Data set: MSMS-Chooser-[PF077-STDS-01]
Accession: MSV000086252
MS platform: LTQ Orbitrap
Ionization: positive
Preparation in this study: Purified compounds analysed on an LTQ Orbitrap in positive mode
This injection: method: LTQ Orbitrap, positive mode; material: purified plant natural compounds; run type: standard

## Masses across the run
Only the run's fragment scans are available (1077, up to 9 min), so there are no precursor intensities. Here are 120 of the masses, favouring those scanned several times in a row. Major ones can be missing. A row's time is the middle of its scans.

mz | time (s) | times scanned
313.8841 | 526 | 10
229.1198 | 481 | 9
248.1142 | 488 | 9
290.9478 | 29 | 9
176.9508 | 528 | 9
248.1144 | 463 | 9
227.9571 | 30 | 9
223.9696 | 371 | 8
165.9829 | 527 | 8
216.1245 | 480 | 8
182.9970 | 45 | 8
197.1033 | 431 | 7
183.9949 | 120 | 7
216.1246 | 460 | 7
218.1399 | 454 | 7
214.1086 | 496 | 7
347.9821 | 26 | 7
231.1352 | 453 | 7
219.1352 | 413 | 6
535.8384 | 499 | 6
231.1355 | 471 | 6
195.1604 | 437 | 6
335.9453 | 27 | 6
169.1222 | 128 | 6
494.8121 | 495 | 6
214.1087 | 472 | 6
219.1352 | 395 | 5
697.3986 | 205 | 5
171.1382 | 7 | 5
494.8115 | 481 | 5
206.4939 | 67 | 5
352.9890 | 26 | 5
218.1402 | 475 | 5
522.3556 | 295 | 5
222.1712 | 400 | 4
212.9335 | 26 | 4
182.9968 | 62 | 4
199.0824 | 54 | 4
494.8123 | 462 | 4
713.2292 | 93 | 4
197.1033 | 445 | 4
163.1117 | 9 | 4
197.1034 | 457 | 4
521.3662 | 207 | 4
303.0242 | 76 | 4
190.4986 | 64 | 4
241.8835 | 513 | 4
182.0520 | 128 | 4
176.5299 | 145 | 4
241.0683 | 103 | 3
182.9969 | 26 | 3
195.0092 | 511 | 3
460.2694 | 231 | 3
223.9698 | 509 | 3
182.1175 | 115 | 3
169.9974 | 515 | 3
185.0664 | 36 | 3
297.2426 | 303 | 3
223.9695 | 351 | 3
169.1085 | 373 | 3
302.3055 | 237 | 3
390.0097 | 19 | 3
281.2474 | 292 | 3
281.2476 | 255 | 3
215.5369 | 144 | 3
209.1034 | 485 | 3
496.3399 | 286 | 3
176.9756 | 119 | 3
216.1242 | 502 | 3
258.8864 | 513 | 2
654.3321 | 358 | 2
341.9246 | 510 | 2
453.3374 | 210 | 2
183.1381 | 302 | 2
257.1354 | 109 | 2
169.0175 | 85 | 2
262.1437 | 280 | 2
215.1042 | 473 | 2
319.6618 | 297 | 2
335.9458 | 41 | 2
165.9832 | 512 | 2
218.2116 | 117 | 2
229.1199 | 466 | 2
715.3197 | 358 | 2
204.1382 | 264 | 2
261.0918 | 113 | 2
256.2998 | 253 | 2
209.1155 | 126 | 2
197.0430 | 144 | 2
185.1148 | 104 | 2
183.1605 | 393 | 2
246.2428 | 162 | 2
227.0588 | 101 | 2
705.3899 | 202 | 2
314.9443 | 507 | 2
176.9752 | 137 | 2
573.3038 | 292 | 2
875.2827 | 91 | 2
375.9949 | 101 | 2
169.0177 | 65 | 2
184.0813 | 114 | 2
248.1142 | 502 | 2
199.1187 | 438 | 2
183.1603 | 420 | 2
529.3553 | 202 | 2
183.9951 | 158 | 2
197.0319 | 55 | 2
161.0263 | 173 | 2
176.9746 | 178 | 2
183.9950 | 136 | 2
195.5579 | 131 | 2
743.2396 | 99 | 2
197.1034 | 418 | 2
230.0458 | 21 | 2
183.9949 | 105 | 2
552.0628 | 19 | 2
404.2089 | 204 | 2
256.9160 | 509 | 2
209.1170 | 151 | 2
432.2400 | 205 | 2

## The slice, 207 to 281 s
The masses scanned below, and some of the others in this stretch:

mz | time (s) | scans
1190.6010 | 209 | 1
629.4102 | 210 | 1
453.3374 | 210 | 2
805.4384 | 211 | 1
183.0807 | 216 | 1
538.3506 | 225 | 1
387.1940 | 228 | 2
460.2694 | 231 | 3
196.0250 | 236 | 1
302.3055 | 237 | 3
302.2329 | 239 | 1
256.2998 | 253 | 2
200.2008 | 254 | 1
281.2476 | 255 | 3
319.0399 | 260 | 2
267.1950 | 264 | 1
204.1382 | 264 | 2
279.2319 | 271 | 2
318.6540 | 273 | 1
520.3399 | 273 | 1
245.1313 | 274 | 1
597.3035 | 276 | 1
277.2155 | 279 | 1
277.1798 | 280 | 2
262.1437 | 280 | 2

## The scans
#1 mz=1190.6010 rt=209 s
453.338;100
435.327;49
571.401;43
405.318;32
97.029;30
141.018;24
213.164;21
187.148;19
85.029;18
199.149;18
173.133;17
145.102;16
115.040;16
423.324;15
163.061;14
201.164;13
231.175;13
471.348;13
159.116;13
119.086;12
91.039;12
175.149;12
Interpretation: C57H92NO25+; most likely C57H88O25 as [M+NH4]+. No structure assigned.
Peaks: 471.348 C30H47O4+; 453.338 C30H45O3+; 435.327 C30H43O2+; 423.324 C29H43O2+; 231.175 C16H23O+; 213.164 C16H21+; 201.164 C15H21+; 199.149 C15H19+; 187.148 C14H19+; 175.149 C13H19+; 173.133 C13H17+; 163.061 C6H11O5+; 159.116 C12H15+; 145.102 C11H13+; 141.018 C6H5O4+; 119.086 C9H11+; 115.040 C5H7O3+; 97.029 C5H5O2+; 91.039 C3H7O3+; 85.029 C4H5O2+

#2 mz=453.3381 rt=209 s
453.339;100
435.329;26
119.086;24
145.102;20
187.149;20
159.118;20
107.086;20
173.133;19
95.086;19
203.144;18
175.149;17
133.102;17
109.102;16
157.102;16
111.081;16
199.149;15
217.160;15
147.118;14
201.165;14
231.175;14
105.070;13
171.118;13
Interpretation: Composition C30H45O3+; not identified further. Likely class: Prenol lipids.
Peaks: 453.339 precursor; 435.329 C30H43O2+ loss of H2O; 231.175 C16H23O+; 217.160 C15H21O+; 203.144 C14H19O+; 201.165 C15H21+; 199.149 C15H19+; 187.149 C14H19+; 175.149 C13H19+; 173.133 C13H17+; 171.118 C13H15+; 159.118 C12H15+; 157.102 C12H13+; 147.118 C11H15+; 145.102 C11H13+; 133.102 C10H13+; 119.086 C9H11+; 111.081 C7H11O+; 109.102 C8H13+; 107.086 C8H11+; 105.070 C8H9+; 95.086 C7H11+

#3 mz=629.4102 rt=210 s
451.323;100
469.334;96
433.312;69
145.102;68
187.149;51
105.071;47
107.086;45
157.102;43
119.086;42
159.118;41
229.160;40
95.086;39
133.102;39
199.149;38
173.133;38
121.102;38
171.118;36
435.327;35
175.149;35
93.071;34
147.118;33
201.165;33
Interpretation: Fragments with one fitting formula: 173.133 C13H17+, 171.118 C13H15+, 159.118 C12H15+, 157.102 C12H13+, 147.118 C11H15+, 145.102 C11H13+, 133.102 C10H13+, 121.102 C9H13+, 119.086 C9H11+, 107.086 C8H11+, 105.071 C8H9+, 95.086 C7H11+, 93.071 C7H9+.

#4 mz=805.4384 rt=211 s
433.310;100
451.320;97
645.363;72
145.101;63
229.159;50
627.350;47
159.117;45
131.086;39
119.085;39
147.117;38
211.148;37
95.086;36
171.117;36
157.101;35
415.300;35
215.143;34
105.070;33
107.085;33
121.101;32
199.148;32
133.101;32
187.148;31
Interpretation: Fragments with one fitting formula: 171.117 C13H15+, 159.117 C12H15+, 157.101 C12H13+, 147.117 C11H15+, 145.101 C11H13+, 133.101 C10H13+, 131.086 C10H11+, 121.101 C9H13+, 119.085 C9H11+, 107.085 C8H11+, 105.070 C8H9+, 95.086 C7H11+.

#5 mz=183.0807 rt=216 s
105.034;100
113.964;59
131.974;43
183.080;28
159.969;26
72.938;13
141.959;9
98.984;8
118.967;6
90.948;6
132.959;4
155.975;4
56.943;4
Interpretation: Likely Benzophenone, O=C(c1ccccc1)c1ccccc1 (C13H10O, [M+H]+). Much of the strong signal is not assigned to this ion.

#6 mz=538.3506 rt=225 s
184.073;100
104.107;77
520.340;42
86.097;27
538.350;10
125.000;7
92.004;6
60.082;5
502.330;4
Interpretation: [M+H]+ of LPC 18:1;O, C26H52NO8P.
Peaks: 538.350 precursor; 520.340 C26H51NO7P+ loss of H2O; 502.330 C26H49NO6P+ loss of 2 H2O; 184.073 C5H15NO4P+; 125.000 C2H6O4P+; 104.107 C5H14NO+; 86.097 C5H12N+; 60.082 C3H10N+

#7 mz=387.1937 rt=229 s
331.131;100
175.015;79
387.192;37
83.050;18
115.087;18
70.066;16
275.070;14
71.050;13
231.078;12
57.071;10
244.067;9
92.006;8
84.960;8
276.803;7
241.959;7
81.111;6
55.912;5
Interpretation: Best ion formula, uncertain: C21H27N2O5+.
Peaks: 387.192 precursor; 331.131 C17H19N2O5+ loss of C4H8; 231.078 C12H11N2O3+; 115.087 C5H11N2O+; 83.050 C5H7O+; 71.050 C4H7O+; 70.066 C4H8N+; 57.071 C4H9+

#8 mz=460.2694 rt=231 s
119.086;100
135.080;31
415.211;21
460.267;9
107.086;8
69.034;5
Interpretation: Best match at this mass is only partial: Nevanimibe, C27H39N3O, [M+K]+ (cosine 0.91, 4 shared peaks). Ranked ion formulas (unconfirmed): C26H38NO6+, score 0.46. Losses from the precursor: C2H7N to 415.211. Fragments with one fitting formula: 119.086 C9H11+, 107.086 C8H11+.

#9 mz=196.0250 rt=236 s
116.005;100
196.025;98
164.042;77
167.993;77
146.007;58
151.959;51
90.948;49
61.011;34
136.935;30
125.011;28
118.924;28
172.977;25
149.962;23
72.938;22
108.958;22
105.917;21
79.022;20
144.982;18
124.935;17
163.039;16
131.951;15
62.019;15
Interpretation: Likely inorganic or metal-containing ion.

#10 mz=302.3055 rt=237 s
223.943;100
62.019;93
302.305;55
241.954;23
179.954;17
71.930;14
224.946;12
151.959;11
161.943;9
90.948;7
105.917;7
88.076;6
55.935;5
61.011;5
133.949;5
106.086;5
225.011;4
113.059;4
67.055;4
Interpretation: Composition C18H40NO2+; not identified further. Much of the strong signal is not assigned to this ion.

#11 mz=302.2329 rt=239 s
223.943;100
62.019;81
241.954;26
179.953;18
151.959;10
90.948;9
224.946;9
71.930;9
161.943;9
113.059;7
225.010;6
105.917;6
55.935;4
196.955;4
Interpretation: Best ion formula, uncertain: C16H32NO4+. This spectrum alone may not be enough to confirm it. Much of the strong signal is not assigned to this ion.

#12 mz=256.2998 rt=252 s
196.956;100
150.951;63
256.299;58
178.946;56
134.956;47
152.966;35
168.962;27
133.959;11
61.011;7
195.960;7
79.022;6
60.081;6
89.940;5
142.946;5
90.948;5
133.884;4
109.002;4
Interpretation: Best ion formula, uncertain: C17H38N+. This spectrum alone may not be enough to confirm it. Much of the strong signal is not assigned to this ion.

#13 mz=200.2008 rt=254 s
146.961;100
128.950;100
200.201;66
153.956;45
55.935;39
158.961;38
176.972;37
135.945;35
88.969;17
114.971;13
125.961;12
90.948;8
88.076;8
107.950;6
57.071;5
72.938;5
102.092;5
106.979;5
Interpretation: Best ion formula, uncertain: C12H26NO+. Much of the strong signal is not assigned to this ion.

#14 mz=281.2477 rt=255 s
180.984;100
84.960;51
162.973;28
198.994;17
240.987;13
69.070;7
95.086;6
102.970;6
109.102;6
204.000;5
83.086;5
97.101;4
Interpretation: Best ion formula, uncertain: C18H33O2+. This spectrum alone may not be enough to confirm it. Much of the strong signal is not assigned to this ion.

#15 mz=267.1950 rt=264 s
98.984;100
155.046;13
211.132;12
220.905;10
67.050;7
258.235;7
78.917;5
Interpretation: Best ion formula, uncertain: C16H27O3+. This spectrum alone may not be enough to confirm it. Much of the strong signal is not assigned to this ion.

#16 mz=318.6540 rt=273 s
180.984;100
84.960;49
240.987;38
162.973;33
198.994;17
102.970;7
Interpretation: Likely inorganic or metal-containing ion.

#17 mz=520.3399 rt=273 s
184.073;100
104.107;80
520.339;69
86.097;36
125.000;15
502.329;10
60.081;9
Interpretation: LPC 18:2, C26H50NO7P, [M+H]+; lysophosphatidylcholine by its class-specific fragments.
Peaks: 520.339 precursor; 502.329 C26H49NO6P+ loss of H2O; 184.073 C5H15NO4P+; 125.000 C2H6O4P+; 104.107 C5H14NO+; 86.097 C5H12N+; 60.081 C3H10N+

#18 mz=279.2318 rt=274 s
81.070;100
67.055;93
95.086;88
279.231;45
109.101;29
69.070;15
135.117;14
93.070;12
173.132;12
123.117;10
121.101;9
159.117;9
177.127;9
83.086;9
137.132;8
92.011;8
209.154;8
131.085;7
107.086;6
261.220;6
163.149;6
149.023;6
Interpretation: Composition C18H31O2+; not identified further. Likely class: Fatty Acyls.
Peaks: 279.231 precursor; 261.220 C18H29O+ loss of H2O; 209.154 C13H21O2+ loss of C5H10; 177.127 C12H17O+; 163.149 C12H19+; 137.132 C10H17+; 135.117 C10H15+; 131.085 C10H11+; 123.117 C9H15+; 121.101 C9H13+; 109.101 C8H13+; 107.086 C8H11+; 95.086 C7H11+; 93.070 C7H9+; 83.086 C6H11+; 81.070 C6H9+; 69.070 C5H9+; 67.055 C5H7+

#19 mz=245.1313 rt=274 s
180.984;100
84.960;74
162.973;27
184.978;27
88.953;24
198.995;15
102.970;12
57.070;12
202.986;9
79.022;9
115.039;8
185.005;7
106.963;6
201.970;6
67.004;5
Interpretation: Fragments with one fitting formula: 57.070 C4H9+.

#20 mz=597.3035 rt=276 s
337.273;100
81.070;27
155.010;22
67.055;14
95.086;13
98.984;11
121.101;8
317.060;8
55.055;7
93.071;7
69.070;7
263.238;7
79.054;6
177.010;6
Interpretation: Tentatively the lipid LPI 18:2 (C27H49O12P, [M+H]+).
Peaks: 337.273 C21H37O3+; 263.238 C18H31O+; 155.010 C3H8O5P+; 121.101 C9H13+; 98.984 H4O4P+; 95.086 C7H11+; 93.071 C7H9+; 81.070 C6H9+; 79.054 C6H7+; 69.070 C5H9+; 67.055 C5H7+; 55.055 C4H7+

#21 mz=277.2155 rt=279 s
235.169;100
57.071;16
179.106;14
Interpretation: C18H29O2+; most likely C18H28O2 as [M+H]+. No structure assigned.
Peaks: 235.169 C15H23O2+ loss of C3H6; 179.106 C11H15O2+ loss of C7H14; 57.071 C4H9+

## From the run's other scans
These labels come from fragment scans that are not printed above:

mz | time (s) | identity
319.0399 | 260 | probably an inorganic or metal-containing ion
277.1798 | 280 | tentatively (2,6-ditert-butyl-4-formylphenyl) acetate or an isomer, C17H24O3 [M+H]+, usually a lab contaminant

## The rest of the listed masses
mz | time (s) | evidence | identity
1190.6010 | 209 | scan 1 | probably C57H88O25 [M+NH4]+
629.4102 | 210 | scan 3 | not assigned
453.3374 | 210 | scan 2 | C30H45O3+
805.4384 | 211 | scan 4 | not assigned
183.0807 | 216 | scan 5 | likely Benzophenone, C13H10O [M+H]+ (the spectrum may be mixed), usually a lab contaminant
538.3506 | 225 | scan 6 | LPC 18:1;O, C26H52NO8P [M+H]+
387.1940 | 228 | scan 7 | tentatively C21H27N2O5+
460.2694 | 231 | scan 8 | not assigned
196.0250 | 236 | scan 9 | probably an inorganic or metal-containing ion
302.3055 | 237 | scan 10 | probably C18H40NO2+ (the spectrum may be mixed)
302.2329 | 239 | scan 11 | tentatively C16H32NO4+ (the spectrum may be mixed)
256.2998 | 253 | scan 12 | tentatively C17H38N+ (the spectrum may be mixed)
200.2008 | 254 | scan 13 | tentatively C12H26NO+ (the spectrum may be mixed)
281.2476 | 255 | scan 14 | tentatively C18H33O2+ (the spectrum may be mixed)
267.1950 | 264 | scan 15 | tentatively C16H27O3+ (the spectrum may be mixed)
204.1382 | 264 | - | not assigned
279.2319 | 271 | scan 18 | C18H31O2+
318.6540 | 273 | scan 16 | probably an inorganic or metal-containing ion
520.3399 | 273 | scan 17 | LPC 18:2, C26H50NO7P [M+H]+
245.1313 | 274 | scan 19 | not assigned
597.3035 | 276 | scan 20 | tentatively LPI 18:2, C27H49O12P [M+H]+
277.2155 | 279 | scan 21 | probably C18H28O2 [M+H]+
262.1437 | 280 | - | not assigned